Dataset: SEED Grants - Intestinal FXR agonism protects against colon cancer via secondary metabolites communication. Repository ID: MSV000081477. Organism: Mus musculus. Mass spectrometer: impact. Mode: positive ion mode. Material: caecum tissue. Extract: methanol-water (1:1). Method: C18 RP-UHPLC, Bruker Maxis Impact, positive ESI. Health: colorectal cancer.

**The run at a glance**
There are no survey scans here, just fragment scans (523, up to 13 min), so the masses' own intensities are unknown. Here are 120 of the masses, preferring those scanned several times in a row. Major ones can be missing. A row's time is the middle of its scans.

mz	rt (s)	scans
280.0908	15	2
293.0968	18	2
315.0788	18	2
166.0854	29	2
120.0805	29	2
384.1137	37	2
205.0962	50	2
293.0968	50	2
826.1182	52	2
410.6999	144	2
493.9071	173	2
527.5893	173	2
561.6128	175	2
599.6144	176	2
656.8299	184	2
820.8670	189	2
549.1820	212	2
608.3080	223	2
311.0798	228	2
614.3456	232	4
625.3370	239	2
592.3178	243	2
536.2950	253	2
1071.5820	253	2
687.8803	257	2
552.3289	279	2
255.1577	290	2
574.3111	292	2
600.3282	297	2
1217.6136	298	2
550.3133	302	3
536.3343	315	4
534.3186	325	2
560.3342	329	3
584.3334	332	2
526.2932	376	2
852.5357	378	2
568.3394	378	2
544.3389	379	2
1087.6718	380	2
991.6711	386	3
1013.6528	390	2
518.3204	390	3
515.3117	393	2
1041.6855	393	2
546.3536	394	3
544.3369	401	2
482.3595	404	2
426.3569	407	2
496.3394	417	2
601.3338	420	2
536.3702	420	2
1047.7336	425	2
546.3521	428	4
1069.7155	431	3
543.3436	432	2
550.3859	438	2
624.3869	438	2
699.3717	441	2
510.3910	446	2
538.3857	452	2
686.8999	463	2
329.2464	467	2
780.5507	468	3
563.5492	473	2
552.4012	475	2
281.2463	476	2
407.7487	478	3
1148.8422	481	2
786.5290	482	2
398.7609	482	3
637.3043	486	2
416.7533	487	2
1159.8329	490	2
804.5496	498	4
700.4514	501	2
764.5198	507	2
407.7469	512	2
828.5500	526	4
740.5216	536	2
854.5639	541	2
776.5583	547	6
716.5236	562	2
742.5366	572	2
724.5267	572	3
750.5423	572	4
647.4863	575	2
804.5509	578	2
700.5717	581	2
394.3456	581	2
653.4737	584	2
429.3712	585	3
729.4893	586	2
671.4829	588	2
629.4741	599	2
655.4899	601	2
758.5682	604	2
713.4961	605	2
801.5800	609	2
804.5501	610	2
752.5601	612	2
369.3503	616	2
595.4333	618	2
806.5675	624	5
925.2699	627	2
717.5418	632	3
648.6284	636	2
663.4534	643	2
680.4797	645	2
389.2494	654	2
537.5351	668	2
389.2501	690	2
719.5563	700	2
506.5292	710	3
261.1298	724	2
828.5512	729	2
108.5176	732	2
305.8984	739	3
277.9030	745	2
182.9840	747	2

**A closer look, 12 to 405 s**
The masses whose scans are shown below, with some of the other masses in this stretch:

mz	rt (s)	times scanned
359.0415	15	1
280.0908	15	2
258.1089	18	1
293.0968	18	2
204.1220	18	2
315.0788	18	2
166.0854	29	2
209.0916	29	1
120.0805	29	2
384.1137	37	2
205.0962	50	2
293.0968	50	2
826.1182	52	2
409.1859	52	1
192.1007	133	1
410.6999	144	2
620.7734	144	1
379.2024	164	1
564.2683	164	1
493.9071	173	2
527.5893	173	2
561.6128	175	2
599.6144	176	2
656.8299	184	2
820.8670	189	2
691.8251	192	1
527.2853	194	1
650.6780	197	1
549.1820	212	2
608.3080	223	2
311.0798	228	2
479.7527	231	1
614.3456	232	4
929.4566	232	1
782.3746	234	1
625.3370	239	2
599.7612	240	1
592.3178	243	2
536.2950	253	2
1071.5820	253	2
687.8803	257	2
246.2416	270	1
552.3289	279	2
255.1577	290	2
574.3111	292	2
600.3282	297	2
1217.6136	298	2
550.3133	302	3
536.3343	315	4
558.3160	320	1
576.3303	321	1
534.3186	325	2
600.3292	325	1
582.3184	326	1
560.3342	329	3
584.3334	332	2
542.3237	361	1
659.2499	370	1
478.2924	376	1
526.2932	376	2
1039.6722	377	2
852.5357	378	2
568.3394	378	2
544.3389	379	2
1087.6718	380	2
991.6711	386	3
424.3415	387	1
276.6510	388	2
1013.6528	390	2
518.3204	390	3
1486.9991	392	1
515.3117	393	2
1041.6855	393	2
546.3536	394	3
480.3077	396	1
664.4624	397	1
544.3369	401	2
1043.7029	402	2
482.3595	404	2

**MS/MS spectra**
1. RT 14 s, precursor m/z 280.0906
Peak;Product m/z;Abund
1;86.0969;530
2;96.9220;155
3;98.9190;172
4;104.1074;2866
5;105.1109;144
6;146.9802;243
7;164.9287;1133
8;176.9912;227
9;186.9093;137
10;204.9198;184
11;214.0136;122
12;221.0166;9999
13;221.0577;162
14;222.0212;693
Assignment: Likely Glycero-3-phosphocholine, C[N+](C)(C)CCOP(=O)([O-])OCC(O)CO (C8H20NO6P, [M+Na]+). Likely class: Glycerophospholipids.
Possible structures for C8H20NO6P [M+Na]+ (probability): Glycero-3-phosphocholine, C[N+](C)(C)CCOP(=O)([O-])OCC(O)CO: 84% | beta-glycerylphosphocholine, C[N+](C)(C)CCOP(=O)([O-])OC(CO)CO: 3% | not listed: 13%
Fragment ions: 86.0969 = C5H12N+ | 104.1074 = C5H14NO+ choline | 221.0166 = C5H11NaO6P+ (*CCOP(=O)([O-])OCC(O)CO)

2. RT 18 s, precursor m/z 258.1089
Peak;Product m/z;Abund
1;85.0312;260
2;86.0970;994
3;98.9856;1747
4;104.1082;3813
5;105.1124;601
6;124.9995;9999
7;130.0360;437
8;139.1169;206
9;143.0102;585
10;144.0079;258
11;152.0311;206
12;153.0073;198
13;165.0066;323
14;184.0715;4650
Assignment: Comes out with scan 1, and together they fit one molecule, C8H20NO6P, as [M+Na]+ there and [M+H]+ here. That would make the ion C8H21NO6P+.
Fragment ions: 86.0970 = C5H12N+ | 124.9995 = C2H6O4P+ | 143.0102 = C2H8O5P+

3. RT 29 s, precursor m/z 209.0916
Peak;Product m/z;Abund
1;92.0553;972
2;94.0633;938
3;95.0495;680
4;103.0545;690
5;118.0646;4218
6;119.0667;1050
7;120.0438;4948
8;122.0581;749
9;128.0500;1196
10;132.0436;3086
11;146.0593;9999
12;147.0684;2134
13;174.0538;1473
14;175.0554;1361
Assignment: Tentative: Kynurenine (C10H12N2O3, [M+H]+), Nc1ccccc1C(=O)CC(N)C(=O)O, or a close isomer. Class: Organooxygen compounds.
Fragment ions: 118.0646 = C8H8N+ (loss of C2H5NO3) | 120.0438 = C7H6NO+ (loss of C3H7NO2) | 128.0500 = C9H6N+ | 132.0436 = C8H6NO+ (loss of C2H7NO2) | 146.0593 = C9H8NO+ (loss of CH5NO2) | 147.0684 = C9H9NO+• | 174.0538 = C10H8NO2+ (loss of H2O + NH3)

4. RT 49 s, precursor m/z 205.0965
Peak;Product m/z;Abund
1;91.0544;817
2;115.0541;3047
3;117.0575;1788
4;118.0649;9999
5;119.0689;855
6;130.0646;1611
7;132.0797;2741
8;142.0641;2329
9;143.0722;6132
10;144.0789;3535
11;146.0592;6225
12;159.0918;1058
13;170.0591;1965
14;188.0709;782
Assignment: Putatively Tryptophan (C11H12N2O2, [M+H]+): NC(Cc1c[nH]c2ccccc12)C(=O)O. Belongs to Organoheterocyclic compounds > Indoles and derivatives.
Fragment ions: 91.0544 = C7H7+ | 115.0541 = C9H7+ (loss of C2H6N2O2) | 117.0575 = C8H7N+• | 118.0649 = C8H8N+ (*c1c[nH]c2ccccc12) | 130.0646 = C9H8N+ indolylmethyl (quinolinium) | 132.0797 = C9H10N+ (*Cc1c[nH]c2ccccc12) | 142.0641 = C10H8N+ (loss of CH5NO2) | 143.0722 = C10H9N+• | 146.0592 = C9H8NO+ (loss of C2H5NO) | 159.0918 = C10H11N2+ tryptophan immonium | 170.0591 = C11H8NO+ (loss of H2O + NH3) | 188.0709 = C11H10NO2+ (loss of NH3)

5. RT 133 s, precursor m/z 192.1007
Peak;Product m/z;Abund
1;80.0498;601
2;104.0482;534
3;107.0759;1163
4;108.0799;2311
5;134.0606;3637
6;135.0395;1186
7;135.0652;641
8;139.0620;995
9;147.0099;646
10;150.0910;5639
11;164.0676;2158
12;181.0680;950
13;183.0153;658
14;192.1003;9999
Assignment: Ion formula C11H14NO2+; adduct and structure open.
Fragment ions: 80.0498 = C5H6N+ | 104.0482 = C7H6N+ (loss of C4H8O2) | 108.0799 = C7H10N+ (loss of C4H4O2) | 134.0606 = C8H8NO+ (loss of C3H6O) | 139.0620 = C7H9NO2+• | 150.0910 = C9H12NO+ (loss of C2H2O) | 192.1003 = C11H14NO2+ (precursor)

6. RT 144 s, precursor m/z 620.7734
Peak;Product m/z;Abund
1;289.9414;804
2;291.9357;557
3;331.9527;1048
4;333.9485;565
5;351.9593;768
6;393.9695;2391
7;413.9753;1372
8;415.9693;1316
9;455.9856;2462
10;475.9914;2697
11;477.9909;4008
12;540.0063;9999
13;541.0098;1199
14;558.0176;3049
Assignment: Likely inorganic or metal-containing ion.

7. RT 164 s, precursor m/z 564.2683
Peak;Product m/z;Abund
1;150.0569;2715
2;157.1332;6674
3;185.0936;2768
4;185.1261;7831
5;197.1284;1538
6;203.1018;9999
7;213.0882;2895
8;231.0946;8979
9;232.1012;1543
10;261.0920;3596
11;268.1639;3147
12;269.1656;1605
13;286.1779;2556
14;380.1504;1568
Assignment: C23H42N5O9S+; most likely C23H41N5O9S as [M+H]+. No structure assigned. Likely class: Carboxylic acids and derivatives.
Fragment ions: 150.0569 = C5H12NO2S+ | 157.1332 = C8H17N2O+ | 185.0936 = C11H11N3+• | 197.1284 = C10H17N2O2+ | 203.1018 = C8H15N2O4+ | 231.0946 = C13H15N2S+ | 232.1012 = C13H16N2S+• | 268.1639 = C13H22N3O3+

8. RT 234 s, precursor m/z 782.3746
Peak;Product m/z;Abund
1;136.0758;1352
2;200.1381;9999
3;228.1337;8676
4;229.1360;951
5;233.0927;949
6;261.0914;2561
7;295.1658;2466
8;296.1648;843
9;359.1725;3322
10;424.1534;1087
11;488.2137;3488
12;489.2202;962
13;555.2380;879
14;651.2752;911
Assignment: C35H56N7O11S+; most likely C35H55N7O11S as [M+H]+. No structure assigned. Likely class: Carboxylic acids and derivatives.
Fragment ions: 136.0758 = C8H10NO+ | 200.1381 = C9H18N3O2+ | 228.1337 = C10H18N3O3+ | 233.0927 = C12H13N2O3+ | 651.2752 = C29H43N6O9S+

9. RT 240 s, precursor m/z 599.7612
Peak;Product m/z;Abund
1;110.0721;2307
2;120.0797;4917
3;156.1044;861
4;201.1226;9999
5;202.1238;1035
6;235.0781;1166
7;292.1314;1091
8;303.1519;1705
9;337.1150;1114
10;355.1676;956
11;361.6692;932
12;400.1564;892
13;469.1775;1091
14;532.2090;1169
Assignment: Low-mass fragments fit 120.0797 C8H10N+.

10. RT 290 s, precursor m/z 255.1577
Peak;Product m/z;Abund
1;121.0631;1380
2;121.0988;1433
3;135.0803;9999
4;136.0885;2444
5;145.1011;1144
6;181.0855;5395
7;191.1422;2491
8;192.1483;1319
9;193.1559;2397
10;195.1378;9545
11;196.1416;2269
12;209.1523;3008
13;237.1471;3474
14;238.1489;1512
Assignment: C14H23O4+; most likely C14H22O4 as [M+H]+. No structure assigned.
Fragment ions: 135.0803 = C9H11O+ | 136.0885 = C9H12O+• | 145.1011 = C11H13+ | 181.0855 = C10H13O3+ (loss of C4H10O) | 191.1422 = C13H19O+ (loss of CH2O2 + H2O) | 195.1378 = C12H19O2+ (loss of C2H4O2) | 209.1523 = C13H21O2+ (loss of CH2O2) | 237.1471 = C14H21O3+ (loss of H2O)

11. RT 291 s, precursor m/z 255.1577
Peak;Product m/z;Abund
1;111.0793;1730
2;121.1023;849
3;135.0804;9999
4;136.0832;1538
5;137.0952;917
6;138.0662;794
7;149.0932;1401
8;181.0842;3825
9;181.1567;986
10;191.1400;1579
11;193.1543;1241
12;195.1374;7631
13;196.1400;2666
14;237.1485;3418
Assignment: Ion formula C14H23O4+; adduct and structure open.
Fragment ions: 111.0793 = C7H11O+ | 135.0804 = C9H11O+ | 137.0952 = C9H13O+ | 181.0842 = C10H13O3+ (loss of C4H10O) | 195.1374 = C12H19O2+ (loss of C2H4O2) | 237.1485 = C14H21O3+ (loss of H2O)

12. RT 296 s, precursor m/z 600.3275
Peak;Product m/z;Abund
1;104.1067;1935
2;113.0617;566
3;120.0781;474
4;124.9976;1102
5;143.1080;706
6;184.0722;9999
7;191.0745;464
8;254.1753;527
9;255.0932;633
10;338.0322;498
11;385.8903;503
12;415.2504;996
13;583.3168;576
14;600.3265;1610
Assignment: Ion formula C30H51NO9P+; adduct and structure open. Likely class: Glycerophospholipids.
Fragment ions: 104.1067 = C5H14NO+ | 254.1753 = C14H24NO3+ | 600.3265 = C30H51NO9P+ (precursor)

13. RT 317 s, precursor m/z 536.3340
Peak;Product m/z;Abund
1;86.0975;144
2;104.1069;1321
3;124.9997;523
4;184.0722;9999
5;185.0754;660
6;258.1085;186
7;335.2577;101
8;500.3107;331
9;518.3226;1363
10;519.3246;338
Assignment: A weak lead: LPC 18:2;O, C26H50NO8P, [M+H]+.
Fragment ions: 104.1069 = C5H14NO+ | 124.9997 = C2H6O4P+ | 518.3226 = C26H49NO7P+ (loss of H2O)

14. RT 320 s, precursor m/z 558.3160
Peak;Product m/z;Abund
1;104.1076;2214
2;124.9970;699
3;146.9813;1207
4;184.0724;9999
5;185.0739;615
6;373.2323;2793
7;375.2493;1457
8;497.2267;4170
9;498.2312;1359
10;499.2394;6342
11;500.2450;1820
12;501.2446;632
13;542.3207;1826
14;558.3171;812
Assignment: Appears at about the same time as scan 13, and together they fit one molecule, C26H50NO8P, as [M+H]+ there and [M+Na]+ here. That would make the ion C26H50NNaO8P+.
Fragment ions: 104.1076 = C5H14NO+ | 146.9813 = C2H5NaO4P+ | 499.2394 = C23H41NaO8P+ (loss of C3H9N) | 558.3171 = C26H50NNaO8P+ (precursor)

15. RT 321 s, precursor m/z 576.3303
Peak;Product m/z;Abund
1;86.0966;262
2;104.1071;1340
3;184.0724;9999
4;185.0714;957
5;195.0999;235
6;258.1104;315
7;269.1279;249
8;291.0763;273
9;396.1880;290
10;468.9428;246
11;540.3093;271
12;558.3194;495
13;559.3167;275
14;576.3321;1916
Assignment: C28H51NO9P+; most likely C28H50NO9P as [M+H]+. No structure assigned. Likely class: Glycerophospholipids.
Fragment ions: 104.1071 = C5H14NO+ | 558.3194 = C28H49NO8P+ (loss of H2O) | 576.3321 = C28H51NO9P+ (precursor)

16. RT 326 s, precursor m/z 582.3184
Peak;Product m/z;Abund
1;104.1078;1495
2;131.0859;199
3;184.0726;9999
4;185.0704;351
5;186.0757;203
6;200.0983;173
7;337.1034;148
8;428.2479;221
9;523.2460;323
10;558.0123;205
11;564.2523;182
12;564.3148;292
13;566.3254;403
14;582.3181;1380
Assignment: Ion formula C28H50NNaO8P+; adduct and structure open. Likely class: Glycerophospholipids. This ion alone may not settle the call.

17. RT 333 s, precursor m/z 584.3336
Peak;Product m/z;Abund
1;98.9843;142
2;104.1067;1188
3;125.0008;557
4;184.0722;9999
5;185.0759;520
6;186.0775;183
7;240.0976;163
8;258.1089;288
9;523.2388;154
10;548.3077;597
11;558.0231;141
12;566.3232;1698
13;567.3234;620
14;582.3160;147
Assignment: C30H51NO8P+; most likely C30H50NO8P as [M+H]+. No structure assigned. Likely class: Glycerophospholipids.
Fragment ions: 104.1067 = C5H14NO+ | 566.3232 = C30H49NO7P+ (loss of H2O)

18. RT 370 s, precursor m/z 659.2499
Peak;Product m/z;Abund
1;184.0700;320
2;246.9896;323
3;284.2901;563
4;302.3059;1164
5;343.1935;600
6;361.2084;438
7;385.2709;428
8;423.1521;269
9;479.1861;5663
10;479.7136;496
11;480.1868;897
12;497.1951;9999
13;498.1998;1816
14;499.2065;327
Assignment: Losses from the precursor: C6H10O5 to 497.1951, C6H12O6 to 479.1861.

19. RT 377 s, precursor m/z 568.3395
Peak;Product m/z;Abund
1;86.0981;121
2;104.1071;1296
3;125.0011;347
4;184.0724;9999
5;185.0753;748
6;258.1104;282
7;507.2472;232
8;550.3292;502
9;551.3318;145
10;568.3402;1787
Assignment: LPC 22:6, C30H50NO7P, [M+H]+; lysophosphatidylcholine by its class-specific fragments.
Fragment ions: 104.1071 = C5H14NO+ | 550.3292 = C30H49NO6P+ (loss of H2O) | 568.3402 = C30H51NO7P+ (precursor)

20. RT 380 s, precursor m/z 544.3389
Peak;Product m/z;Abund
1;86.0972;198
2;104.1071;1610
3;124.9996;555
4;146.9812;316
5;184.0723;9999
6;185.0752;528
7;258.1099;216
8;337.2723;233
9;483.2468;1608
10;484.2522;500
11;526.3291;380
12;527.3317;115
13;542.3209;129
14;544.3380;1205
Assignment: Likely the lipid LPC 20:4 (C28H50NO7P, [M+H]+).
Fragment ions: 104.1071 = C5H14NO+ | 124.9996 = C2H6O4P+ | 544.3380 = C28H51NO7P+ (precursor)

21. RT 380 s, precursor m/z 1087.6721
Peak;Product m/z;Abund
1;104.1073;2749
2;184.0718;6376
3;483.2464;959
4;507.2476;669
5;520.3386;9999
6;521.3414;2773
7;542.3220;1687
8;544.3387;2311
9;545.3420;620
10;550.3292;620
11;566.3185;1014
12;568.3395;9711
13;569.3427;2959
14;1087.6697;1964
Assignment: Elutes with scan 20, and the two masses fit one molecule, C28H50NO7P, as [M+H]+ there and [2M+H]+ here. The ion is then C56H101N2O14P2+.

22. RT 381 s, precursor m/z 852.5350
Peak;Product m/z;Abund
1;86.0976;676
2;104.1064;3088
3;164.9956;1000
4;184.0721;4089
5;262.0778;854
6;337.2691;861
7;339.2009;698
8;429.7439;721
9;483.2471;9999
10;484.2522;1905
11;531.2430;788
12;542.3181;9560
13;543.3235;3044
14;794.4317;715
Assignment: Tentative composition C46H79NO11P+.
Fragment ions: 104.1064 = C5H14NO+ | 339.2009 = C15H31O8+ | 483.2471 = C25H40O7P+

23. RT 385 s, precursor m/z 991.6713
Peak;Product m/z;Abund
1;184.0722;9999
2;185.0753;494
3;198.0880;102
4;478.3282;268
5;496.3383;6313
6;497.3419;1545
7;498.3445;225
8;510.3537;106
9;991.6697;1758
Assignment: Ion formula C48H101N2O14P2+; adduct and structure open. Likely class: Glycerophospholipids.

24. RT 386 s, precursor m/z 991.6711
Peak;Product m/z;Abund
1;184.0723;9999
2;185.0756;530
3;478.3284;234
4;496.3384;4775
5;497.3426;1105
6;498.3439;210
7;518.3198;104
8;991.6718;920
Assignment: Ion formula C48H101N2O14P2+; adduct and structure open. Likely class: Glycerophospholipids.

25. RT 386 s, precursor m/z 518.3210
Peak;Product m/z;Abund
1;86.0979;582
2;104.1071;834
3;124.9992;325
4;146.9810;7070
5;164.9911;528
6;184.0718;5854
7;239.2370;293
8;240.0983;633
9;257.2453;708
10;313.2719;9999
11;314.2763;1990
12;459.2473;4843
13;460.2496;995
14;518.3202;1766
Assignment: Likely the lipid LPC 16:0 (C24H50NO7P, [M+Na]+).
Fragment ions: 104.1071 = C5H14NO+ | 146.9810 = C2H5NaO4P+ | 164.9911 = C2H7NaO5P+ | 257.2453 = C16H33O2+ | 313.2719 = C19H37O3+ | 459.2473 = C21H41NaO7P+ (loss of C3H9N) | 518.3202 = C24H50NNaO7P+ (precursor)

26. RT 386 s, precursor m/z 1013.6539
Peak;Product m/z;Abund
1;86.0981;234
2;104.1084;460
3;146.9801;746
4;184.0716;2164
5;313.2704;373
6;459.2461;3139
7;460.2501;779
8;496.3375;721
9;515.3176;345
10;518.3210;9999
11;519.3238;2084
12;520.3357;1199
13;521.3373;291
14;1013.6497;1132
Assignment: Comes out with scan 25, and together they fit one molecule, C24H50NO7P, as [M+Na]+ there and [2M+Na]+ here. That would make the ion C48H100N2NaO14P2+.

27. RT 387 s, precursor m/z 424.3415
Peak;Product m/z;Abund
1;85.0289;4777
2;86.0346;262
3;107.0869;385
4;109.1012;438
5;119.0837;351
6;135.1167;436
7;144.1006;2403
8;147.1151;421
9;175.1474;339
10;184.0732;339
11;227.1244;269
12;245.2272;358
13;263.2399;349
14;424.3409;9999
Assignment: C25H46NO4+; most likely C25H46NO4 as [M]+. No structure assigned. Likely class: Fatty Acyls.
Fragment ions: 85.0289 = C4H5O2+ | 109.1012 = C8H13+ | 135.1167 = C10H15+ | 144.1006 = C7H14NO2+ | 175.1474 = C13H19+ | 245.2272 = C18H29+ | 424.3409 = C25H46NO4+ (precursor)

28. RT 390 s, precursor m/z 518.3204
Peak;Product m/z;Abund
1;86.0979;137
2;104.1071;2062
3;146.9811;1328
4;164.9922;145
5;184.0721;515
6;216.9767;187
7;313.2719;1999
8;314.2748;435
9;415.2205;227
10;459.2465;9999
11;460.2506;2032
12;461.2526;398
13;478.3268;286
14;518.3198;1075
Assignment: C24H50NO7P, [M+Na]+: LPC 16:0 or an isomer (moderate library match). Branching and the place of the chain on the backbone are not determined. Class: lysophosphatidylcholine.
Fragment ions: 104.1071 = C5H14NO+ | 146.9811 = C2H5NaO4P+ | 313.2719 = C19H37O3+ | 415.2205 = C19H37NaO6P+ | 459.2465 = C21H41NaO7P+ (loss of C3H9N) | 518.3198 = C24H50NNaO7P+ (precursor)

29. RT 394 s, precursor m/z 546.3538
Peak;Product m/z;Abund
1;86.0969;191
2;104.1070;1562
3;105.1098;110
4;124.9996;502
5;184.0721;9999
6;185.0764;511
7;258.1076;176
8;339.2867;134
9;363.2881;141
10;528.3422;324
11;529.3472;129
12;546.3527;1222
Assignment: Lipid: LPC 20:3 (C28H52NO7P, [M+H]+).
Fragment ions: 104.1070 = C5H14NO+ | 124.9996 = C2H6O4P+ | 546.3527 = C28H53NO7P+ (precursor)

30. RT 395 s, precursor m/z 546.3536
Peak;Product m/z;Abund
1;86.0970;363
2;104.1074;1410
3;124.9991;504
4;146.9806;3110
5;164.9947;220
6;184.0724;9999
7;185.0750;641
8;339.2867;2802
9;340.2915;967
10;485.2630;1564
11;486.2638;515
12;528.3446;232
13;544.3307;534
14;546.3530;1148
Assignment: C28H53NO7P+; most likely C28H52NO7P as [M+H]+. No structure assigned. Likely class: Glycerophospholipids.
Fragment ions: 104.1074 = C5H14NO+ | 124.9991 = C2H6O4P+ | 339.2867 = C21H39O3+ | 546.3530 = C28H53NO7P+ (precursor)

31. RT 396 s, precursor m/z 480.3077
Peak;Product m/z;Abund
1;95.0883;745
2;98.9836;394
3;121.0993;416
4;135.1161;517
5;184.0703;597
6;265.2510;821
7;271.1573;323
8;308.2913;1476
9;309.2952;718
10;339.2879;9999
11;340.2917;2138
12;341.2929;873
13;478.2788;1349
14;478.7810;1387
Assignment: Ion formula C23H47NO7P+; adduct and structure open. Likely class: Glycerophospholipids.
Fragment ions: 135.1161 = C10H15+ | 265.2510 = C18H33O+ | 339.2879 = C21H39O3+

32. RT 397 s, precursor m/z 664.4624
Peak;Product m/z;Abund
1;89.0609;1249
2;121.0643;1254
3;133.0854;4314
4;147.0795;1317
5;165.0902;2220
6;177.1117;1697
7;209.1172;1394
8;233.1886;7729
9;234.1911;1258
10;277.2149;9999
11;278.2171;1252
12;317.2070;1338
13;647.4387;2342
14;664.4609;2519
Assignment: C34H66NO11+; most likely C34H62O11 as [M+NH4]+. No structure assigned.
Possible structures for C34H62O11 [M+NH4]+ (probability): Oxtoxynol-10, CC(C)(C)CC(C)(C)c1ccc(OCCOCCOCCOCCOCCOCCOCCOCCOCCOCCO)cc1: 47% | CCCCCCCCc1ccc(OCCOCCOCCOCCOCCOCCOCCOCCOCCOCCO)cc1: 9% | CCCCCC(C)(C)c1ccc(OCCOCCOCCOCCOCCOCCOCCOCCOCCOCCO)cc1: 3% | not listed: 41%
Fragment ions: 121.0643 = C8H9O+ | 133.0854 = C6H13O3+ | 147.0795 = C10H11O+ | 165.0902 = C10H13O2+ | 177.1117 = C8H17O4+ | 209.1172 = C12H17O3+ | 233.1886 = C16H25O+ | 277.2149 = C18H29O2+ | 647.4387 = C34H63O11+ (loss of NH3) | 664.4609 = C34H66NO11+ (precursor)

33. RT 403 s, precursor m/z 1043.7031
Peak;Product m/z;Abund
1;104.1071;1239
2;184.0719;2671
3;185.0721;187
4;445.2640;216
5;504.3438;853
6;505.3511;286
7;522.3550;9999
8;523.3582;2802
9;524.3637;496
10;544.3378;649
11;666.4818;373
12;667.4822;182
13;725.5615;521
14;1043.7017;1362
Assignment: Ion formula C52H105N2O14P2+; adduct and structure open. Some main peaks are unassigned, so the spectrum may be mixed.

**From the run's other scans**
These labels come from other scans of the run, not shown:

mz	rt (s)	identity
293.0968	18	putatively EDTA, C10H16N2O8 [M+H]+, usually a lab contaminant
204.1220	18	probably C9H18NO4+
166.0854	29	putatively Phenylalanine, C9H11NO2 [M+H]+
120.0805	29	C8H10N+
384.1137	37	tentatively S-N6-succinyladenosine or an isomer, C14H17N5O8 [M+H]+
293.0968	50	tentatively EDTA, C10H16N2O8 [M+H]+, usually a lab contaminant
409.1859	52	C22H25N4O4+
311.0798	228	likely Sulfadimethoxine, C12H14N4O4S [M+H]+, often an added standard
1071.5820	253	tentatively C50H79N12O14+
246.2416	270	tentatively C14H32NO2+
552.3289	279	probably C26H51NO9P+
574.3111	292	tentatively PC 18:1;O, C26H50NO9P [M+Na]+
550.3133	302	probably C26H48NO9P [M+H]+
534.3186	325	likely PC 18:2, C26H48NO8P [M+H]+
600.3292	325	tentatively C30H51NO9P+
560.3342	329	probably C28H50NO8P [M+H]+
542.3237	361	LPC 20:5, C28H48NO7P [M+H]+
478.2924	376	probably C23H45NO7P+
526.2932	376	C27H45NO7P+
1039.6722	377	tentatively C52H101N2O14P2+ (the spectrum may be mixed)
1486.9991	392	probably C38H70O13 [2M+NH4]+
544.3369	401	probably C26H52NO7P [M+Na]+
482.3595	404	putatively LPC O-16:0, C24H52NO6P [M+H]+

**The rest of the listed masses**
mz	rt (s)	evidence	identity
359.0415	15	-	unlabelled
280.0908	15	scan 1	likely Glycero-3-phosphocholine, C8H20NO6P [M+Na]+
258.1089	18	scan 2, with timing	probably [M+H]+ of the molecule that gives 280.0908 (likely Glycero-3-phosphocholine)
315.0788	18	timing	probably [M+Na]+ of the molecule that gives 293.0968 (putatively EDTA), usually a lab contaminant
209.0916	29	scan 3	tentatively Kynurenine or an isomer, C10H12N2O3 [M+H]+
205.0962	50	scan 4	putatively Tryptophan, C11H12N2O2 [M+H]+
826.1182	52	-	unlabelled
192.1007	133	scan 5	C11H14NO2+
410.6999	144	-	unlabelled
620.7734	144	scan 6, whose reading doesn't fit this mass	unlabelled
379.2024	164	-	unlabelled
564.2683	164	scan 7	probably C23H41N5O9S [M+H]+
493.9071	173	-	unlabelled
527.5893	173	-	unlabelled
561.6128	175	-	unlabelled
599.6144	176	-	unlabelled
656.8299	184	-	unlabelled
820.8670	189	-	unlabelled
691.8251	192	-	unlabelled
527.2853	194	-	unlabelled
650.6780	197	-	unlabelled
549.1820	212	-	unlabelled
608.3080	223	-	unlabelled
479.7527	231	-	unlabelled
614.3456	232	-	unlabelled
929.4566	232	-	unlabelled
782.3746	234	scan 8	probably C35H55N7O11S [M+H]+
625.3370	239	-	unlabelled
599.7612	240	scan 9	unlabelled
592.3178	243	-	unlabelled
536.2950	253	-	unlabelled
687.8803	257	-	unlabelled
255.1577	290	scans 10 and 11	probably C14H22O4 [M+H]+
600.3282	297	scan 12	C30H51NO9P+
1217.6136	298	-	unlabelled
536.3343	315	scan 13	tentatively LPC 18:2;O, C26H50NO8P [M+H]+
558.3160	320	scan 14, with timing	probably [M+Na]+ of the molecule that gives 536.3343 (tentatively LPC 18:2;O)
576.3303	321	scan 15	probably C28H50NO9P [M+H]+
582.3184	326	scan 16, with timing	probably [M+Na]+ of the molecule that gives 560.3342 (C28H50NO8P)
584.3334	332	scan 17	probably C30H50NO8P [M+H]+
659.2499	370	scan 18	unlabelled
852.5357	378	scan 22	tentatively C46H79NO11P+
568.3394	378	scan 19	LPC 22:6, C30H50NO7P [M+H]+
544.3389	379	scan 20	likely LPC 20:4, C28H50NO7P [M+H]+
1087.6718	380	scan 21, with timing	probably [2M+H]+ of the molecule that gives 544.3389 (likely LPC 20:4)
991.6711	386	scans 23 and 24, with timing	probably [2M+H]+ of the molecule that gives 518.3204 (likely LPC 16:0)
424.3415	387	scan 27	probably C25H46NO4 [M]+
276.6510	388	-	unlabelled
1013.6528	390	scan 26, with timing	probably [2M+Na]+ of the molecule that gives 518.3204 (likely LPC 16:0)
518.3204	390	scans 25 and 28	likely LPC 16:0, C24H50NO7P [M+Na]+
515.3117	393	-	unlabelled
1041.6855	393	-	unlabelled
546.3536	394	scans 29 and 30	LPC 20:3, C28H52NO7P [M+H]+
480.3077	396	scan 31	C23H47NO7P+
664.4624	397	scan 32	probably C34H62O11 [M+NH4]+
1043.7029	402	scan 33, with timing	probably [2M+H]+ of the molecule that gives 544.3369 (C26H52NO7P)

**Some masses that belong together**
- At 15 s, 2 masses probably come from one molecule, likely Glycero-3-phosphocholine (C8H20NO6P): 280.0908 [M+Na]+ and 258.1089 [M+H]+.
- At 18 s, 2 masses probably come from one molecule, putatively EDTA (C10H16N2O8), usually a lab contaminant: 293.0968 [M+H]+ and 315.0788 [M+Na]+.
- At 315 s, 2 masses probably come from one molecule, tentatively LPC 18:2;O (C26H50NO8P): 536.3343 [M+H]+ and 558.3160 [M+Na]+.
- At 329 s, 2 masses probably come from one molecule, C28H50NO8P: 560.3342 [M+H]+ and 582.3184 [M+Na]+.
- At 379 s, 2 masses probably come from one molecule, likely LPC 20:4 (C28H50NO7P): 544.3389 [M+H]+ and 1087.6718 [2M+H]+.
- At 390 s, 3 masses probably come from one molecule, likely LPC 16:0 (C24H50NO7P): 518.3204 [M+Na]+, 991.6711 [2M+H]+ and 1013.6528 [2M+Na]+.
- At 401 s, 2 masses probably come from one molecule, C26H52NO7P: 544.3369 [M+Na]+ and 1043.7029 [2M+H]+.